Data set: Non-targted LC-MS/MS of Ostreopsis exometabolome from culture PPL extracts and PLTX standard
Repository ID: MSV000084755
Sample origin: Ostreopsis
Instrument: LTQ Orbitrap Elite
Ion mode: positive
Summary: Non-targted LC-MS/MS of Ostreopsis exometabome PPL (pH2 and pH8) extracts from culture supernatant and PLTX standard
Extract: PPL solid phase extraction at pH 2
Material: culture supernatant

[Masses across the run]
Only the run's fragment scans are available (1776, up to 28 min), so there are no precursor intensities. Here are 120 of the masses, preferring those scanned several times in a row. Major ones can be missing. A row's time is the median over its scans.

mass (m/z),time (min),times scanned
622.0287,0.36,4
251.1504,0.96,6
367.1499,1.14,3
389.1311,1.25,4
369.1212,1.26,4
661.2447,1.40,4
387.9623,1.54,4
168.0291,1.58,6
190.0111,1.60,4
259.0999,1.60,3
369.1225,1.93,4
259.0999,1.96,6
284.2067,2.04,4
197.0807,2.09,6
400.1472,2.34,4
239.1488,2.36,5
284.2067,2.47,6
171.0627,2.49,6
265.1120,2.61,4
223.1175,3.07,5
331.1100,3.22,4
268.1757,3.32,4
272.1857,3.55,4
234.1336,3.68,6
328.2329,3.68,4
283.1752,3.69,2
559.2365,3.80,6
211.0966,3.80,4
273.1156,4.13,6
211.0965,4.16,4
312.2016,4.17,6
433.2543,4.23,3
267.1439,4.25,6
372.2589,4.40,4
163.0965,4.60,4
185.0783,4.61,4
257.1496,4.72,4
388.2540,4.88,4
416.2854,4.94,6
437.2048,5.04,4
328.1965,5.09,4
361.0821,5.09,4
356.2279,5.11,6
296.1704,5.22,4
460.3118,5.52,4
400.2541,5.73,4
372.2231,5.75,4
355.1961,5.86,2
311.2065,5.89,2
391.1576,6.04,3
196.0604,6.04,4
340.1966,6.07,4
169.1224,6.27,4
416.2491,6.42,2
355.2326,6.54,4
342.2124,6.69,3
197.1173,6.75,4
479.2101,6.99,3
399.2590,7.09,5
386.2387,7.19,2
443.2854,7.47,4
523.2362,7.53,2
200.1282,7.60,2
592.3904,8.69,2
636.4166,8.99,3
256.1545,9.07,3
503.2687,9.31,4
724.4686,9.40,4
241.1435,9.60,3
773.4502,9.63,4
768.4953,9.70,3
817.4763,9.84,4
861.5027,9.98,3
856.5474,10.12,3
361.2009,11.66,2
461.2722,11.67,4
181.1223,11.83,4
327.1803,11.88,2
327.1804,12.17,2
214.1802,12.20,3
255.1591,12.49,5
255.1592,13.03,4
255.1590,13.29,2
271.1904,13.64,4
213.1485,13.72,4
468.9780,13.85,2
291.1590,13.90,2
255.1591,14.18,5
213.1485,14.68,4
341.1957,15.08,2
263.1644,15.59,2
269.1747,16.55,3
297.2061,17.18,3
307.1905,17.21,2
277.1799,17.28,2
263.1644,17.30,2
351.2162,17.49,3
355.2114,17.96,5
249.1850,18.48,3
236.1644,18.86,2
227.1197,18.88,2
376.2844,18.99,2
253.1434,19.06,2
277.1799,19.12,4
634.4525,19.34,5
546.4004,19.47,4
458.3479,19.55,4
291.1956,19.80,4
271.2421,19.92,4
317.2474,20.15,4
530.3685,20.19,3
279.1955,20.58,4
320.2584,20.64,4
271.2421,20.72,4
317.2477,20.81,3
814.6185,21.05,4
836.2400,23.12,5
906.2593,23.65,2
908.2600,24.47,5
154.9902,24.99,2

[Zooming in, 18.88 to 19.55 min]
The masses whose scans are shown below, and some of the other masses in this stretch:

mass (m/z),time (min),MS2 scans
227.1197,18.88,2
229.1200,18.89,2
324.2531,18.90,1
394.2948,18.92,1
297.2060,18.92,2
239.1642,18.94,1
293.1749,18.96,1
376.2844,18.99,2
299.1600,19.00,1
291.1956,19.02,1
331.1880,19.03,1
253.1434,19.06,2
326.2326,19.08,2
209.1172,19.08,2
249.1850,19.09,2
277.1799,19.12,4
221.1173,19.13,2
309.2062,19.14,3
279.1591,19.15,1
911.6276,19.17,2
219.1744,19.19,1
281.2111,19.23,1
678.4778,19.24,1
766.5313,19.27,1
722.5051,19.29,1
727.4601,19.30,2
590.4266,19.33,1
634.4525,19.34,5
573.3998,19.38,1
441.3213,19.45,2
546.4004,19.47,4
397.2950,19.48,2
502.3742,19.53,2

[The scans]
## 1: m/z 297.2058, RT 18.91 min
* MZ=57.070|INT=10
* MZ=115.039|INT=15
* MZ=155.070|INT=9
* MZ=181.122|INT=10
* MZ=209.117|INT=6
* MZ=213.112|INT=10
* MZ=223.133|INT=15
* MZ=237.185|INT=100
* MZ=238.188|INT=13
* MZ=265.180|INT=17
Ion formula C17H29O4+; adduct and structure open.
Peak formulas, by exact mass:
  265.180 C16H25O3+ (CH4O lost)
  237.185 C15H25O2+ (C2H4O2 lost)
  223.133 C13H19O3+ (C4H10O lost)
  213.112 C11H17O4+ (C6H12 lost)
  209.117 C12H17O3+ (C5H12O lost)
  181.122 C11H17O2+
  155.070 C8H11O3+
  115.039 C5H7O3+
  57.070 C4H9+

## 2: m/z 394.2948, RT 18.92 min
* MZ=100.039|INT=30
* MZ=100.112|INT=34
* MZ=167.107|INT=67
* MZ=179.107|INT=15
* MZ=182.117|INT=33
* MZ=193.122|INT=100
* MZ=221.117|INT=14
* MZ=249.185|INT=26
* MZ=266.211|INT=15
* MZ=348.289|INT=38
Ion formula C23H40NO4+; adduct and structure open.
Peak formulas, by exact mass:
  348.289 C22H38NO2+ (CH2O2 lost)
  266.211 C16H28NO2+
  249.185 C16H25O2+
  221.117 C13H17O3+
  193.122 C12H17O2+
  182.117 C10H16NO2+
  179.107 C11H15O2+
  167.107 C10H15O2+
  100.112 C6H14N+
  100.039 C4H6NO2+

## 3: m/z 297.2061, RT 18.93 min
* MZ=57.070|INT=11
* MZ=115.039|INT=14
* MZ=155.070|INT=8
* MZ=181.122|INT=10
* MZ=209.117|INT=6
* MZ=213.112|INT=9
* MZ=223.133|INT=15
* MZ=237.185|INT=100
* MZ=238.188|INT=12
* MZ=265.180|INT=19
Ion formula C17H29O4+; adduct and structure open.
Peak formulas, by exact mass:
  265.180 C16H25O3+ (CH4O lost)
  237.185 C15H25O2+ (C2H4O2 lost)
  223.133 C13H19O3+ (C4H10O lost)
  213.112 C11H17O4+ (C6H12 lost)
  209.117 C12H17O3+ (C5H12O lost)
  181.122 C11H17O2+
  155.070 C8H11O3+
  115.039 C5H7O3+
  57.070 C4H9+

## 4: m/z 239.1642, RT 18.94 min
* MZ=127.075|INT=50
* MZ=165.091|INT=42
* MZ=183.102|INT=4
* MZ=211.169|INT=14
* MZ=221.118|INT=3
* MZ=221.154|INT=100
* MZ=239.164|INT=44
Ion C14H23O3+, likely [M+H]+ of C14H22O3; structure open.
Peak formulas, by exact mass:
  239.164 C14H23O3+ precursor
  221.154 C14H21O2+ (H2O lost)
  211.169 C13H23O2+ (CO lost)
  165.091 C10H13O2+ (C4H10O lost)
  127.075 C7H11O2+

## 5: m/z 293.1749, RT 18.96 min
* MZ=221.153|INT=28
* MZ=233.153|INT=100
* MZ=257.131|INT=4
Ion formula C17H25O4+; adduct and structure open.
Peak formulas, by exact mass:
  233.153 C15H21O2+ (C2H4O2 lost)
  221.153 C14H21O2+ (C3H4O2 lost)

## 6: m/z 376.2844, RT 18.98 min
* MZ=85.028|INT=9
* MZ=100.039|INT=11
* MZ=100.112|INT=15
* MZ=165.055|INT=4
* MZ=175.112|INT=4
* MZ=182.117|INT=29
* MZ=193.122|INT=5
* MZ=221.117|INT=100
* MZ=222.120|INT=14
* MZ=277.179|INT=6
Ion formula C23H38NO3+; adduct and structure open.
Peak formulas, by exact mass:
  277.179 C17H25O3+ (C6H13N lost)
  221.117 C13H17O3+
  193.122 C12H17O2+
  182.117 C10H16NO2+
  100.112 C6H14N+
  100.039 C4H6NO2+
  85.028 C4H5O2+

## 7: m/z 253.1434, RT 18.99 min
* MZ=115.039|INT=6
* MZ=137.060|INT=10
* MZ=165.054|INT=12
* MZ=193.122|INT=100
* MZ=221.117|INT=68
Ion C14H21O4+, likely [M+H]+ of C14H20O4; structure open.
Peak formulas, by exact mass:
  221.117 C13H17O3+ (CH4O lost)
  193.122 C12H17O2+ (C2H4O2 lost)
  165.054 C9H9O3+ (C5H12O lost)
  137.060 C8H9O2+
  115.039 C5H7O3+
Ranked candidates for C14H20O4 [M+H]+:
  COC(=O)CCC(=O)C1=C(C)C(=O)CCC1(C)C (in silico), p=9%
  COC(=O)C1(C)CC2C(=O)CC1(C)C(=O)C2(C)C, p=7%
  none of these, p=84%

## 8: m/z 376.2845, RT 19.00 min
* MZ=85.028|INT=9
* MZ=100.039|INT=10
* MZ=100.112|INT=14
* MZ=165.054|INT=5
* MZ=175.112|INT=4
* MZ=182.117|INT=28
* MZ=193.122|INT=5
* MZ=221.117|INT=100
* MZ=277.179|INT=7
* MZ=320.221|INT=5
Ion formula C23H38NO3+; adduct and structure open.
Peak formulas, by exact mass:
  277.179 C17H25O3+ (C6H13N lost)
  221.117 C13H17O3+
  193.122 C12H17O2+
  182.117 C10H16NO2+
  165.054 C9H9O3+
  100.112 C6H14N+
  100.039 C4H6NO2+
  85.028 C4H5O2+

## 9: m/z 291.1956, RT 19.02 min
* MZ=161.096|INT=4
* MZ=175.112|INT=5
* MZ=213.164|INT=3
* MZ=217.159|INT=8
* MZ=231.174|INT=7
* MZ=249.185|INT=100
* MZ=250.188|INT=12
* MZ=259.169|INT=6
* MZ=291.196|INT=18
Ion formula C18H27O3+; adduct and structure open.
Peak formulas, by exact mass:
  291.196 C18H27O3+ precursor
  259.169 C17H23O2+ (CH4O lost)
  249.185 C16H25O2+ (C2H2O lost)
  231.174 C16H23O+ (C2H4O2 lost)
  217.159 C15H21O+ (C3H6O2 lost)
  175.112 C12H15O+

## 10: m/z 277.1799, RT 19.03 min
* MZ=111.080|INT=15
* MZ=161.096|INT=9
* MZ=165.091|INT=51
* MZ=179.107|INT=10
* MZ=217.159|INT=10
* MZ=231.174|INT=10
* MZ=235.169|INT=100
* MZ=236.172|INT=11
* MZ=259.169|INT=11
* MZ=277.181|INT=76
Ion formula C17H25O3+; adduct and structure open.
Peak formulas, by exact mass:
  277.181 C17H25O3+ precursor
  259.169 C17H23O2+ (H2O lost)
  235.169 C15H23O2+ (C2H2O lost)
  231.174 C16H23O+ (CH2O2 lost)
  217.159 C15H21O+ (C2H4O2 lost)
  179.107 C11H15O2+ (C6H10O lost)
  165.091 C10H13O2+
  161.096 C11H13O+
  111.080 C7H11O+

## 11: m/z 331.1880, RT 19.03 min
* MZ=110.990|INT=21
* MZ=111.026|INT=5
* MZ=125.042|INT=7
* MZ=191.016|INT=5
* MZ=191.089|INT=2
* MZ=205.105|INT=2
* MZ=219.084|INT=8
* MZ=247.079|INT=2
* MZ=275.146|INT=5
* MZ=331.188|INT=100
Ion formula C18H28NaO4+; adduct and structure open. Another ion of the same compound would help confirm this.

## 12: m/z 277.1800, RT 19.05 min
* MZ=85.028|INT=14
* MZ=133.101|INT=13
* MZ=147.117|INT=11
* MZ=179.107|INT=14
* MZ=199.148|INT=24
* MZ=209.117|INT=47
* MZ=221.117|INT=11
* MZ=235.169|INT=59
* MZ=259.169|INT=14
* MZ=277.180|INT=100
Ion formula C17H25O3+; adduct and structure open.
Peak formulas, by exact mass:
  277.180 C17H25O3+ precursor
  259.169 C17H23O2+ (H2O lost)
  235.169 C15H23O2+ (C2H2O lost)
  221.117 C13H17O3+ (C4H8 lost)
  209.117 C12H17O3+ (C5H8 lost)
  199.148 C15H19+ (C2H6O3 lost)
  179.107 C11H15O2+ (C6H10O lost)
  147.117 C11H15+
  133.101 C10H13+
  85.028 C4H5O2+

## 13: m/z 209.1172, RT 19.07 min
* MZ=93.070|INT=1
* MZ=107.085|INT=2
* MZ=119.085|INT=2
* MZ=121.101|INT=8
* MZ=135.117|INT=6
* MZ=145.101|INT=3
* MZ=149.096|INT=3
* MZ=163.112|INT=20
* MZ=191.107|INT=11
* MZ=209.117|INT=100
Ion formula C12H17O3+; adduct and structure open.
Peak formulas, by exact mass:
  209.117 C12H17O3+ precursor
  191.107 C12H15O2+ (H2O lost)
  163.112 C11H15O+ (CH2O2 lost)
  149.096 C10H13O+ (C2H4O2 lost)
  145.101 C11H13+ (CH2O2 + H2O lost)
  135.117 C10H15+ (C2H2O3 lost)
  121.101 C9H13+ (C3H4O3 lost)
  119.085 C9H11+ (C3H6O3 lost)
  107.085 C8H11+
  93.070 C7H9+

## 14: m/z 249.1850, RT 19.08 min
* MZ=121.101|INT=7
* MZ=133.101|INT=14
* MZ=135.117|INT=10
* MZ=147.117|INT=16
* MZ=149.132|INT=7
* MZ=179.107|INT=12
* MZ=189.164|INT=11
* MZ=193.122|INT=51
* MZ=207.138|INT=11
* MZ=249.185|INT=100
Ion formula C16H25O2+; adduct and structure open.
Peak formulas, by exact mass:
  249.185 C16H25O2+ precursor
  207.138 C13H19O2+ (C3H6 lost)
  193.122 C12H17O2+ (C4H8 lost)
  189.164 C14H21+ (C2H4O2 lost)
  179.107 C11H15O2+ (C5H10 lost)
  149.132 C11H17+
  147.117 C11H15+
  135.117 C10H15+
  133.101 C10H13+
  121.101 C9H13+

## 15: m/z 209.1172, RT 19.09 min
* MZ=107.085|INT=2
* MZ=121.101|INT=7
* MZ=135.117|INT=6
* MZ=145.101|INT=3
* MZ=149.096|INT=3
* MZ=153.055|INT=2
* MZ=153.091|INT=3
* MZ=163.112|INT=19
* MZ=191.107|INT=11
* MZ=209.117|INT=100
Ion formula C12H17O3+; adduct and structure open.
Peak formulas, by exact mass:
  209.117 C12H17O3+ precursor
  191.107 C12H15O2+ (H2O lost)
  163.112 C11H15O+ (CH2O2 lost)
  153.091 C9H13O2+ (C3H4O lost)
  153.055 C8H9O3+ (C4H8 lost)
  149.096 C10H13O+ (C2H4O2 lost)
  145.101 C11H13+ (CH2O2 + H2O lost)
  135.117 C10H15+ (C2H2O3 lost)
  121.101 C9H13+ (C3H4O3 lost)
  107.085 C8H11+

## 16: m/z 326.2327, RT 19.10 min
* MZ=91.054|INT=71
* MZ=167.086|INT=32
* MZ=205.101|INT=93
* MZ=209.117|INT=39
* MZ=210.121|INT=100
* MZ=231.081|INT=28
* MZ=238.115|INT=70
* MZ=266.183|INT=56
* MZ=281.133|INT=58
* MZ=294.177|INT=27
Ion formula C18H32NO4+; adduct and structure open. Another ion of the same compound would help confirm this.

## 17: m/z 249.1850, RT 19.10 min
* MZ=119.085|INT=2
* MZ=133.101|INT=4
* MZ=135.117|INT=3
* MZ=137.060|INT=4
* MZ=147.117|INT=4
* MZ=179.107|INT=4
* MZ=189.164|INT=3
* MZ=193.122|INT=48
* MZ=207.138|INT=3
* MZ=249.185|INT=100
Ion formula C16H25O2+; adduct and structure open. This scan alone may not settle the call.
Peak formulas, by exact mass:
  249.185 C16H25O2+ precursor
  207.138 C13H19O2+ (C3H6 lost)
  193.122 C12H17O2+ (C4H8 lost)
  189.164 C14H21+ (C2H4O2 lost)
  179.107 C11H15O2+ (C5H10 lost)
  147.117 C11H15+
  137.060 C8H9O2+
  135.117 C10H15+
  133.101 C10H13+
  119.085 C9H11+

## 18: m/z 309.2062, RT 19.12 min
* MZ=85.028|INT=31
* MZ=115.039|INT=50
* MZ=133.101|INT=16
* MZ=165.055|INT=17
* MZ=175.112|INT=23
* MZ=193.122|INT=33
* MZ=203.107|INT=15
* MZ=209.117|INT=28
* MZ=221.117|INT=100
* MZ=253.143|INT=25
Ion C18H29O4+, likely [M+H]+ of C18H28O4; structure open.
Peak formulas, by exact mass:
  253.143 C14H21O4+ (C4H8 lost)
  221.117 C13H17O3+ (C5H12O lost)
  209.117 C12H17O3+
  193.122 C12H17O2+
  175.112 C12H15O+
  165.055 C9H9O3+
  133.101 C10H13+
  115.039 C5H7O3+
  85.028 C4H5O2+

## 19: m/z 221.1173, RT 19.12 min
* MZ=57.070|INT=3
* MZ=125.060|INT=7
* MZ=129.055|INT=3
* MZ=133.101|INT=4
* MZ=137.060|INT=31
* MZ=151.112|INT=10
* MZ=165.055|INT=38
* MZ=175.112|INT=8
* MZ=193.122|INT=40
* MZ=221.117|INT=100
Ion formula C13H17O3+; adduct and structure open.
Peak formulas, by exact mass:
  221.117 C13H17O3+ precursor
  193.122 C12H17O2+ (CO lost)
  175.112 C12H15O+ (CH2O2 lost)
  165.055 C9H9O3+ (C4H8 lost)
  151.112 C10H15O+ (C3H2O2 lost)
  137.060 C8H9O2+ (C5H8O lost)
  133.101 C10H13+ (C3H4O3 lost)
  129.055 C6H9O3+ (C7H8 lost)
  125.060 C7H9O2+ (C6H8O lost)
  57.070 C4H9+

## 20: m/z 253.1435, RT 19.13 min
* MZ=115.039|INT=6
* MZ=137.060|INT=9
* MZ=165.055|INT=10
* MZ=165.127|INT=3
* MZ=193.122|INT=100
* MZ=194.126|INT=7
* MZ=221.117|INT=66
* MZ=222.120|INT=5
Ion C14H21O4+, likely [M+H]+ of C14H20O4; structure open.
Peak formulas, by exact mass:
  221.117 C13H17O3+ (CH4O lost)
  193.122 C12H17O2+ (C2H4O2 lost)
  165.055 C9H9O3+ (C5H12O lost)
  137.060 C8H9O2+
  115.039 C5H7O3+
Ranked candidates for C14H20O4 [M+H]+:
  COC(=O)CCC(=O)C1=C(C)C(=O)CCC1(C)C (in silico), p=9%
  COC(=O)C1(C)CC2C(=O)CC1(C)C(=O)C2(C)C, p=7%
  none of these, p=84%

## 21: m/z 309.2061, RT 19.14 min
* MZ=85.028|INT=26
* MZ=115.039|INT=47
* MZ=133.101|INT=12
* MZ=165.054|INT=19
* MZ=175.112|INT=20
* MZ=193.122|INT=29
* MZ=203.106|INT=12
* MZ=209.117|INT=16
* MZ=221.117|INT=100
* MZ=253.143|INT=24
Ion C18H29O4+, likely [M+H]+ of C18H28O4; structure open.
Peak formulas, by exact mass:
  253.143 C14H21O4+ (C4H8 lost)
  221.117 C13H17O3+ (C5H12O lost)
  209.117 C12H17O3+
  193.122 C12H17O2+
  175.112 C12H15O+
  165.054 C9H9O3+
  133.101 C10H13+
  115.039 C5H7O3+
  85.028 C4H5O2+

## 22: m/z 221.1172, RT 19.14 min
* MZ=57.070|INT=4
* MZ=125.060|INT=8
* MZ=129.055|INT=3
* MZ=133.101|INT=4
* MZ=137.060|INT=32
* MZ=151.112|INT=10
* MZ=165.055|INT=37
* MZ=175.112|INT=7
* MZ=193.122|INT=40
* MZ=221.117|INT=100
Ion formula C13H17O3+; adduct and structure open.
Peak formulas, by exact mass:
  221.117 C13H17O3+ precursor
  193.122 C12H17O2+ (CO lost)
  175.112 C12H15O+ (CH2O2 lost)
  165.055 C9H9O3+ (C4H8 lost)
  151.112 C10H15O+ (C3H2O2 lost)
  137.060 C8H9O2+ (C5H8O lost)
  133.101 C10H13+ (C3H4O3 lost)
  129.055 C6H9O3+ (C7H8 lost)
  125.060 C7H9O2+ (C6H8O lost)
  57.070 C4H9+

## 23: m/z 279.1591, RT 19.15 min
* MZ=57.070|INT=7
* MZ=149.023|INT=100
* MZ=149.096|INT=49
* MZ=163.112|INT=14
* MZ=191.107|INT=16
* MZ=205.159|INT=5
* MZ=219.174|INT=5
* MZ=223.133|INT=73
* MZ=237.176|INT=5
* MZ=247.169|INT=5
Ion C16H23O4+, likely [M+H]+ of C16H22O4; structure open. Likely class: Benzene and substituted derivatives.
Peak formulas, by exact mass:
  223.133 C13H19O3+ (C3H4O lost)
  205.159 C14H21O+ (C2H2O3 lost)
  191.107 C12H15O2+ (C4H8O2 lost)
  163.112 C11H15O+
  149.096 C10H13O+
  149.023 C8H5O3+
  57.070 C4H9+
Ranked candidates for C16H22O4 [M+H]+:
  Dibutyl phthalate, CCCCOC(=O)c1ccccc1C(=O)OCCCC, p=16%
  Diisobutyl phthalate, CC(C)COC(=O)c1ccccc1C(=O)OCC(C)C, p=8%
  MEHP, CCCCC(CC)COC(=O)c1ccccc1C(=O)O, p=4%
  Di-tert-butyl phthalate, CC(C)(C)OC(=O)c1ccccc1C(=O)OC(C)(C)C, p=4%
  Octyl hydrogen phthalate, CCCCCCCCOC(=O)c1ccccc1C(=O)O, p=4%
  none of these, p=64%

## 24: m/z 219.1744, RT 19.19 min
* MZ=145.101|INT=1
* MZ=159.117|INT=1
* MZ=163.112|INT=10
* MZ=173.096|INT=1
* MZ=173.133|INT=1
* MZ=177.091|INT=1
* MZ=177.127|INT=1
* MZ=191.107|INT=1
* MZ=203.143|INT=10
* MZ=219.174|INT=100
Ion formula C15H23O+; adduct and structure open.
Peak formulas, by exact mass:
  219.174 C15H23O+ precursor
  203.143 C14H19O+ (CH4 lost)
  177.127 C12H17O+ (C3H6 lost)
  173.133 C13H17+ (C2H6O lost)
  163.112 C11H15O+ (C4H8 lost)
  159.117 C12H15+ (C3H8O lost)
  145.101 C11H13+ (C4H10O lost)

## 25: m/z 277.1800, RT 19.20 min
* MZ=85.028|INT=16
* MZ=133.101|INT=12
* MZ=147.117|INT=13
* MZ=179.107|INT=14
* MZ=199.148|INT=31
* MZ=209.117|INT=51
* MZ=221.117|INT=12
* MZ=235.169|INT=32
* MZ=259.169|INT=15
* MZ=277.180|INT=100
Ion formula C17H25O3+; adduct and structure open.
Peak formulas, by exact mass:
  277.180 C17H25O3+ precursor
  259.169 C17H23O2+ (H2O lost)
  235.169 C15H23O2+ (C2H2O lost)
  221.117 C13H17O3+ (C4H8 lost)
  209.117 C12H17O3+ (C5H8 lost)
  199.148 C15H19+ (C2H6O3 lost)
  179.107 C11H15O2+ (C6H10O lost)
  147.117 C11H15+
  133.101 C10H13+
  85.028 C4H5O2+

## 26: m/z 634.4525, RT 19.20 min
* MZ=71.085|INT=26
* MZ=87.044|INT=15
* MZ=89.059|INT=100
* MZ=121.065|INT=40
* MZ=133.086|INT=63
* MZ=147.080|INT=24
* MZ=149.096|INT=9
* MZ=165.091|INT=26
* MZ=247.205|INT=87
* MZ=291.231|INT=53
[M+NH4]+, C33H60O10, O(CCOCCOCCOCCOCCOCCOCCOCCO)CCOc1ccc(CCCCCCCCC)cc1, Nonoxynol-9 [level 2]. Belongs to Benzenoids > Phenol ethers.
Peak formulas, by exact mass:
  291.231 C19H31O2+ (piece *CCOCCOc1ccc(CCCCCCCCC)cc1)
  247.205 C17H27O+ (piece *CCOc1ccc(CCCCCCCCC)cc1)
  165.091 C10H13O2+
  149.096 C10H13O+
  147.080 C10H11O+
  133.086 C6H13O3+ (piece *CCOCCOCCO)
  121.065 C8H9O+
  89.059 C4H9O2+ (piece *CCOCCO)
  87.044 C4H7O2+
  71.085 C5H11+ (piece *CCCCC)

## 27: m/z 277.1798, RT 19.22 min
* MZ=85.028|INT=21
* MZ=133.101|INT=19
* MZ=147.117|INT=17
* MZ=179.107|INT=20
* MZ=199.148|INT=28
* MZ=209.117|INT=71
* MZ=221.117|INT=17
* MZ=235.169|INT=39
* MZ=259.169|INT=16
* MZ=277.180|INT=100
Ion formula C17H25O3+; adduct and structure open.
Peak formulas, by exact mass:
  277.180 C17H25O3+ precursor
  259.169 C17H23O2+ (H2O lost)
  235.169 C15H23O2+ (C2H2O lost)
  221.117 C13H17O3+ (C4H8 lost)
  209.117 C12H17O3+ (C5H8 lost)
  199.148 C15H19+ (C2H6O3 lost)
  179.107 C11H15O2+ (C6H10O lost)
  147.117 C11H15+
  133.101 C10H13+
  85.028 C4H5O2+

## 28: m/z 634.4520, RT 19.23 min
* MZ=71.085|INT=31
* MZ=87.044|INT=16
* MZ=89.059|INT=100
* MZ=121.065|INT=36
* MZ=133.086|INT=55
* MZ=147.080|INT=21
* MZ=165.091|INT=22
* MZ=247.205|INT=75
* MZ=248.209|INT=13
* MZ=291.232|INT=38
[M+NH4]+, C33H60O10, CCCCCCCCCc1ccc(OCCOCCOCCOCCOCCOCCOCCOCCOCCO)cc1, Nonoxynol-9 [level 2].
Peak formulas, by exact mass:
  291.232 C19H31O2+ (piece *CCOCCOc1ccc(CCCCCCCCC)cc1)
  247.205 C17H27O+ (piece *CCOc1ccc(CCCCCCCCC)cc1)
  165.091 C10H13O2+
  147.080 C10H11O+
  133.086 C6H13O3+ (piece *CCOCCOCCO)
  121.065 C8H9O+
  89.059 C4H9O2+ (piece *CCOCCO)
  87.044 C4H7O2+
  71.085 C5H11+ (piece *CCCCC)

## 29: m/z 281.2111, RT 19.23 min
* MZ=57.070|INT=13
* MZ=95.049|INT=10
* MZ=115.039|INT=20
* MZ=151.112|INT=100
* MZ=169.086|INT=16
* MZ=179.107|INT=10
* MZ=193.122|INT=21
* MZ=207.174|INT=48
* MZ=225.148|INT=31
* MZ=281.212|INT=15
Ion formula C17H29O3+; adduct and structure open.
Peak formulas, by exact mass:
  281.212 C17H29O3+ precursor
  225.148 C13H21O3+ (C4H8 lost)
  207.174 C14H23O+ (C3H6O2 lost)
  193.122 C12H17O2+ (C5H12O lost)
  179.107 C11H15O2+
  169.086 C9H13O3+
  151.112 C10H15O+
  115.039 C5H7O3+
  95.049 C6H7O+
  57.070 C4H9+

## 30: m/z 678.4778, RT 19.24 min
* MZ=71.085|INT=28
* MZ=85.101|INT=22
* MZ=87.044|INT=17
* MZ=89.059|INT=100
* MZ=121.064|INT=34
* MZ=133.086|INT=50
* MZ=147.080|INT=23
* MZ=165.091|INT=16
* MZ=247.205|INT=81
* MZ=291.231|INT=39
Tentatively CCCCCCCCCc1ccc(OCCOCCOCCOCCOCCOCCOCCOCCOCCOCCO)cc1 or a related isomer (C35H64O11, [M+NH4]+).
Peak formulas, by exact mass:
  291.231 C19H31O2+
  247.205 C17H27O+
  165.091 C10H13O2+
  147.080 C10H11O+
  133.086 C6H13O3+
  121.064 C8H9O+
  89.059 C4H9O2+
  87.044 C4H7O2+
  85.101 C6H13+
  71.085 C5H11+
Ranked candidates for C35H64O11 [M+NH4]+:
  CCCCCCCCCc1ccc(OCCOCCOCCOCCOCCOCCOCCOCCOCCOCCO)cc1, p=17%
  CCCCCCC(C)(C)c1ccc(OCCOCCOCCOCCOCCOCCOCCOCCOCCOCCO)cc1, p=14%
  CC(C)CC(C)CC(C)c1ccc(OCCOCCOCCOCCOCCOCCOCCOCCOCCOCCO)cc1, p=6%
  none of these, p=63%

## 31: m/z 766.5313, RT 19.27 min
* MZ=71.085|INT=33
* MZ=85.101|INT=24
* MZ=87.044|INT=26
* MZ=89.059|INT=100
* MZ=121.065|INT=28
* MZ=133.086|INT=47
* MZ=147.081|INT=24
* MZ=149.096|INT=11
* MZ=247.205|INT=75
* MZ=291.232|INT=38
Tentatively CCCCCCCCCc1ccc(OCCOCCOCCOCCOCCOCCOCCOCCOCCOCCOCCOCCO)cc1 or a related isomer (C39H72O13, [M+NH4]+). Likely class: Phenol ethers.
Peak formulas, by exact mass:
  291.232 C19H31O2+
  247.205 C17H27O+
  149.096 C10H13O+
  147.081 C10H11O+
  133.086 C6H13O3+
  121.065 C8H9O+
  89.059 C4H9O2+
  87.044 C4H7O2+
  85.101 C6H13+
  71.085 C5H11+
Ranked candidates for C39H72O13 [M+NH4]+:
  CCCCCCCCCc1ccc(OCCOCCOCCOCCOCCOCCOCCOCCOCCOCCOCCOCCO)cc1, p=34%
  CCCCCCC(C)(C)c1ccc(OCCOCCOCCOCCOCCOCCOCCOCCOCCOCCOCCOCCO)cc1, p=10%
  CCC(C)CCC(CC)c1ccc(OCCOCCOCCOCCOCCOCCOCCOCCOCCOCCOCCOCCO)cc1, p=6%
  CCCCC(CCCC)c1ccc(OCCOCCOCCOCCOCCOCCOCCOCCOCCOCCOCCOCCO)cc1, p=3%
  none of these, p=47%

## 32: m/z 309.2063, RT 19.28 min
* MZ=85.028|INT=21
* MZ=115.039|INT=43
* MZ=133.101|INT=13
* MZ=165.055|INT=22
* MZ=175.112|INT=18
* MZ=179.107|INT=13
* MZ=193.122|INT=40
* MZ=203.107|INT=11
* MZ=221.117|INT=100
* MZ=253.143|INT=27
Ion C18H29O4+, likely [M+H]+ of C18H28O4; structure open.
Peak formulas, by exact mass:
  253.143 C14H21O4+ (C4H8 lost)
  221.117 C13H17O3+ (C5H12O lost)
  193.122 C12H17O2+
  179.107 C11H15O2+
  175.112 C12H15O+
  165.055 C9H9O3+
  133.101 C10H13+
  115.039 C5H7O3+
  85.028 C4H5O2+

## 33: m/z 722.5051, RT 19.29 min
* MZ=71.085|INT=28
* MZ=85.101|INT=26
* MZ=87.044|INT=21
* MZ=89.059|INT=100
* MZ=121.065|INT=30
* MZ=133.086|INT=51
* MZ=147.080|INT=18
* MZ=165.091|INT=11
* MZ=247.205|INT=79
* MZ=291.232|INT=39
Tentatively CCCCCCCCCc1ccc(OCCOCCOCCOCCOCCOCCOCCOCCOCCOCCOCCO)cc1 or a related isomer (C37H68O12, [M+NH4]+). Likely class: Phenol ethers.
Peak formulas, by exact mass:
  291.232 C19H31O2+
  247.205 C17H27O+
  165.091 C10H13O2+
  147.080 C10H11O+
  133.086 C6H13O3+
  121.065 C8H9O+
  89.059 C4H9O2+
  87.044 C4H7O2+
  85.101 C6H13+
  71.085 C5H11+
Ranked candidates for C37H68O12 [M+NH4]+:
  CCCCCCCCCc1ccc(OCCOCCOCCOCCOCCOCCOCCOCCOCCOCCOCCO)cc1, p=37%
  CCCCCCC(C)(C)c1ccc(OCCOCCOCCOCCOCCOCCOCCOCCOCCOCCOCCO)cc1, p=11%
  CCC(C)CCC(CC)c1ccc(OCCOCCOCCOCCOCCOCCOCCOCCOCCOCCOCCO)cc1, p=6%
  none of these, p=46%

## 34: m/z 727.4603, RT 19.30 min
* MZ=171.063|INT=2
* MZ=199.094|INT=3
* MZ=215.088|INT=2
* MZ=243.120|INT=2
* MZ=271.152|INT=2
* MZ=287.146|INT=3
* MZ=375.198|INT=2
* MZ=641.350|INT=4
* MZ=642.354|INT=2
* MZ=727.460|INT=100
Comes out with scan 33, and the two masses fit one molecule, C37H68O12, as [M+NH4]+ there and [M+Na]+ here. The ion is then C37H68NaO12+.
Peak formulas, by exact mass:
  727.460 C37H68NaO12+ precursor
  641.350 C31H54NaO12+ (C6H14 lost)
  375.198 C16H32NaO8+
  287.146 C12H24NaO6+
  271.152 C12H24NaO5+
  243.120 C10H20NaO5+
  215.088 C8H16NaO5+
  199.094 C8H16NaO4+
  171.063 C6H12NaO4+

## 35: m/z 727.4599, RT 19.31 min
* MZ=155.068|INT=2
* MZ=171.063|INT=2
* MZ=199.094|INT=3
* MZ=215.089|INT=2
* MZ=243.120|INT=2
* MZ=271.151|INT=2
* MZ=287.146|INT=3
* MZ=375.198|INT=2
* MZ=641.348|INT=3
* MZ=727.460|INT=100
Comes out with scan 33, and together they fit one molecule, C37H68O12, as [M+NH4]+ there and [M+Na]+ here. That would make the ion C37H68NaO12+.
Peak formulas, by exact mass:
  727.460 C37H68NaO12+ precursor
  375.198 C16H32NaO8+
  287.146 C12H24NaO6+
  271.151 C12H24NaO5+
  243.120 C10H20NaO5+
  215.089 C8H16NaO5+
  199.094 C8H16NaO4+
  171.063 C6H12NaO4+
  155.068 C6H12NaO3+

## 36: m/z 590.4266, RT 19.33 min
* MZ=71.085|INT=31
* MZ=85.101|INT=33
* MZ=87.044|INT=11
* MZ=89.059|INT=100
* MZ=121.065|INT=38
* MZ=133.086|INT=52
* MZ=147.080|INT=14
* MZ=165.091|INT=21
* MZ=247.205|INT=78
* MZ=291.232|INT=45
Tentatively CCCCCCCCCc1ccc(OCCOCCOCCOCCOCCOCCOCCOCCO)cc1 or a related isomer (C31H56O9, [M+NH4]+). Likely class: Phenol ethers.
Peak formulas, by exact mass:
  291.232 C19H31O2+
  247.205 C17H27O+
  165.091 C10H13O2+
  147.080 C10H11O+
  121.065 C8H9O+
  87.044 C4H7O2+
  85.101 C6H13+
  71.085 C5H11+
Ranked candidates for C31H56O9 [M+NH4]+:
  CCCCCCCCCc1ccc(OCCOCCOCCOCCOCCOCCOCCOCCO)cc1, p=30%
  CCCCCCC(C)(C)c1ccc(OCCOCCOCCOCCOCCOCCOCCOCCO)cc1, p=20%
  none of these, p=50%

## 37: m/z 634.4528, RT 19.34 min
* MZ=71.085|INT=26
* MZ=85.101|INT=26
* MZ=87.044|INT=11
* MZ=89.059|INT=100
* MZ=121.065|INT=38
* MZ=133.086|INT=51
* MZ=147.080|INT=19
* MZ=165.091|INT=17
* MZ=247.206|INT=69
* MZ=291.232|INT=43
C33H60O10, [M+NH4]+: Nonoxynol-9 or an isomer (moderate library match). CCCCCCCCCc1ccc(OCCOCCOCCOCCOCCOCCOCCOCCOCCO)cc1. Belongs to Phenol ethers.
Peak formulas, by exact mass:
  291.232 C19H31O2+
  247.206 C17H27O+
  165.091 C10H13O2+
  147.080 C10H11O+
  133.086 C6H13O3+
  121.065 C8H9O+
  89.059 C4H9O2+
  87.044 C4H7O2+
  85.101 C6H13+
  71.085 C5H11+

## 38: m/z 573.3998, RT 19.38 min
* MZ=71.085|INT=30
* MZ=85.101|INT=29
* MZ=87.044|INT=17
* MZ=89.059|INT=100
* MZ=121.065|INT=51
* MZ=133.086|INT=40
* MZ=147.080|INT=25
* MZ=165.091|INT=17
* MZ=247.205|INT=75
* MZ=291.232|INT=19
Comes out with scan 36, and together they fit one molecule, C31H56O9, as [M+NH4]+ there and [M+H]+ here. Tentatively CCCCCCCCCc1ccc(OCCOCCOCCOCCOCCOCCOCCOCCO)cc1 or a related isomer (C31H56O9, [M+H]+). Likely class: Phenol ethers.
Peak formulas, by exact mass:
  291.232 C19H31O2+
  247.205 C17H27O+
  165.091 C10H13O2+
  147.080 C10H11O+
  121.065 C8H9O+
  87.044 C4H7O2+
  85.101 C6H13+
  71.085 C5H11+
Ranked candidates for C31H56O9 [M+H]+:
  CCCCCCCCCc1ccc(OCCOCCOCCOCCOCCOCCOCCOCCO)cc1, p=25%
  CCCCCCC(C)(C)c1ccc(OCCOCCOCCOCCOCCOCCOCCOCCO)cc1, p=6%
  CCC(C)CCC(CC)c1ccc(OCCOCCOCCOCCOCCOCCOCCOCCO)cc1, p=3%
  none of these, p=66%

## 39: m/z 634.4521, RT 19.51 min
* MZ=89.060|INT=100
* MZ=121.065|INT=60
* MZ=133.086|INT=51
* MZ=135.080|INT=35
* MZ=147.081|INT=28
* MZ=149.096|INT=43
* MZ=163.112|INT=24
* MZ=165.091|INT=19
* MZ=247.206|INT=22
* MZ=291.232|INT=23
[M+NH4]+ of C33H60O10. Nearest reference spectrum Nonoxynol-9, CCCCCCCCCc1ccc(OCCOCCOCCOCCOCCOCCOCCOCCOCCO)cc1; the fit is partial, so an isomer is as likely. Class: Benzenoids / Phenol ethers.
Peak formulas, by exact mass:
  291.232 C19H31O2+
  247.206 C17H27O+
  165.091 C10H13O2+
  163.112 C11H15O+
  149.096 C10H13O+
  147.081 C10H11O+
  135.080 C9H11O+
  133.086 C6H13O3+
  121.065 C8H9O+
  89.060 C4H9O2+

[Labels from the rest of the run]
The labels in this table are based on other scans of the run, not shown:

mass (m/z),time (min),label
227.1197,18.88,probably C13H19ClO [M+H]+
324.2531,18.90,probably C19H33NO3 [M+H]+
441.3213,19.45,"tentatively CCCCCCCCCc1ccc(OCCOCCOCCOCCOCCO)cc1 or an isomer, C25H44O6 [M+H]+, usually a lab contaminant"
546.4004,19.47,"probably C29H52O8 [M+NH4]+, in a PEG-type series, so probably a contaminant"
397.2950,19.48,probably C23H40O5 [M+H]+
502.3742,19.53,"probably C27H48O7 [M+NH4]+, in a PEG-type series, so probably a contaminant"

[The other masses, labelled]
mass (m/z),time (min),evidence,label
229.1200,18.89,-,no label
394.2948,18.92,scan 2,C23H40NO4+
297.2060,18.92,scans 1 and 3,C17H29O4+
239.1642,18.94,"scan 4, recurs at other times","probably C14H22O3 [M+H]+ (perhaps background, or a peak's tail)"
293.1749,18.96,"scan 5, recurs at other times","C17H25O4+ (perhaps background, or a peak's tail)"
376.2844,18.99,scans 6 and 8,C23H38NO3+
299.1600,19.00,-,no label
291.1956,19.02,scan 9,C18H27O3+
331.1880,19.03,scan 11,probably C18H28NaO4+
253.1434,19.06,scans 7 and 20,probably C14H20O4 [M+H]+
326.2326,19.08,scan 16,probably C18H32NO4+
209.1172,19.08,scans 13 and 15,C12H17O3+
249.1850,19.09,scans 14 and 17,C16H25O2+
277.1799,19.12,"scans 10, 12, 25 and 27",C17H25O3+
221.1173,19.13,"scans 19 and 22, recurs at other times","C13H17O3+ (perhaps background, or a peak's tail)"
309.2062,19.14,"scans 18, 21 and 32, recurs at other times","probably C18H28O4 [M+H]+ (perhaps background, or a peak's tail)"
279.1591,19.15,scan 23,probably C16H22O4 [M+H]+
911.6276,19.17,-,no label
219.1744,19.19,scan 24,C15H23O+
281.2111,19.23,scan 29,C17H29O3+
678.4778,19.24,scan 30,"tentatively CCCCCCCCCc1ccc(OCCOCCOCCOCCOCCOCCOCCOCCOCCOCCO)cc1 or an isomer, C35H64O11 [M+NH4]+, usually a lab contaminant"
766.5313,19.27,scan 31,"tentatively CCCCCCCCCc1ccc(OCCOCCOCCOCCOCCOCCOCCOCCOCCOCCOCCOCCO)cc1 or an isomer, C39H72O13 [M+NH4]+, usually a lab contaminant"
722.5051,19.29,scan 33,"tentatively CCCCCCCCCc1ccc(OCCOCCOCCOCCOCCOCCOCCOCCOCCOCCOCCO)cc1 or an isomer, C37H68O12 [M+NH4]+, usually a lab contaminant"
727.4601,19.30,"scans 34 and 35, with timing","probably [M+Na]+ of the molecule that gives 722.5051 (C37H68O12), usually a lab contaminant"
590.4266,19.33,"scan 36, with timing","probably [M+NH4]+ of the molecule that gives 573.3998 (tentatively CCCCCCCCCc1ccc(OCCOCCOCCOCCOCCOCCOCCOCCO)cc1 or an isomer), usually a lab contaminant"
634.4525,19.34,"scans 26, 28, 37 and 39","putatively Nonoxynol-9, C33H60O10 [M+NH4]+, usually a lab contaminant"
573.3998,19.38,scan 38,"tentatively CCCCCCCCCc1ccc(OCCOCCOCCOCCOCCOCCOCCOCCO)cc1 or an isomer, C31H56O9 [M+H]+, usually a lab contaminant"

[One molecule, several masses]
- At 19.29 min, 2 masses probably come from one molecule, tentatively CCCCCCCCCc1ccc(OCCOCCOCCOCCOCCOCCOCCOCCOCCOCCOCCO)cc1 or an isomer (C37H68O12), usually a lab contaminant: 722.5051 [M+NH4]+ and 727.4601 [M+Na]+.
- At 19.38 min, 2 masses probably come from one molecule, tentatively CCCCCCCCCc1ccc(OCCOCCOCCOCCOCCOCCOCCOCCO)cc1 or an isomer (C31H56O9), usually a lab contaminant: 573.3998 [M+H]+ and 590.4266 [M+NH4]+.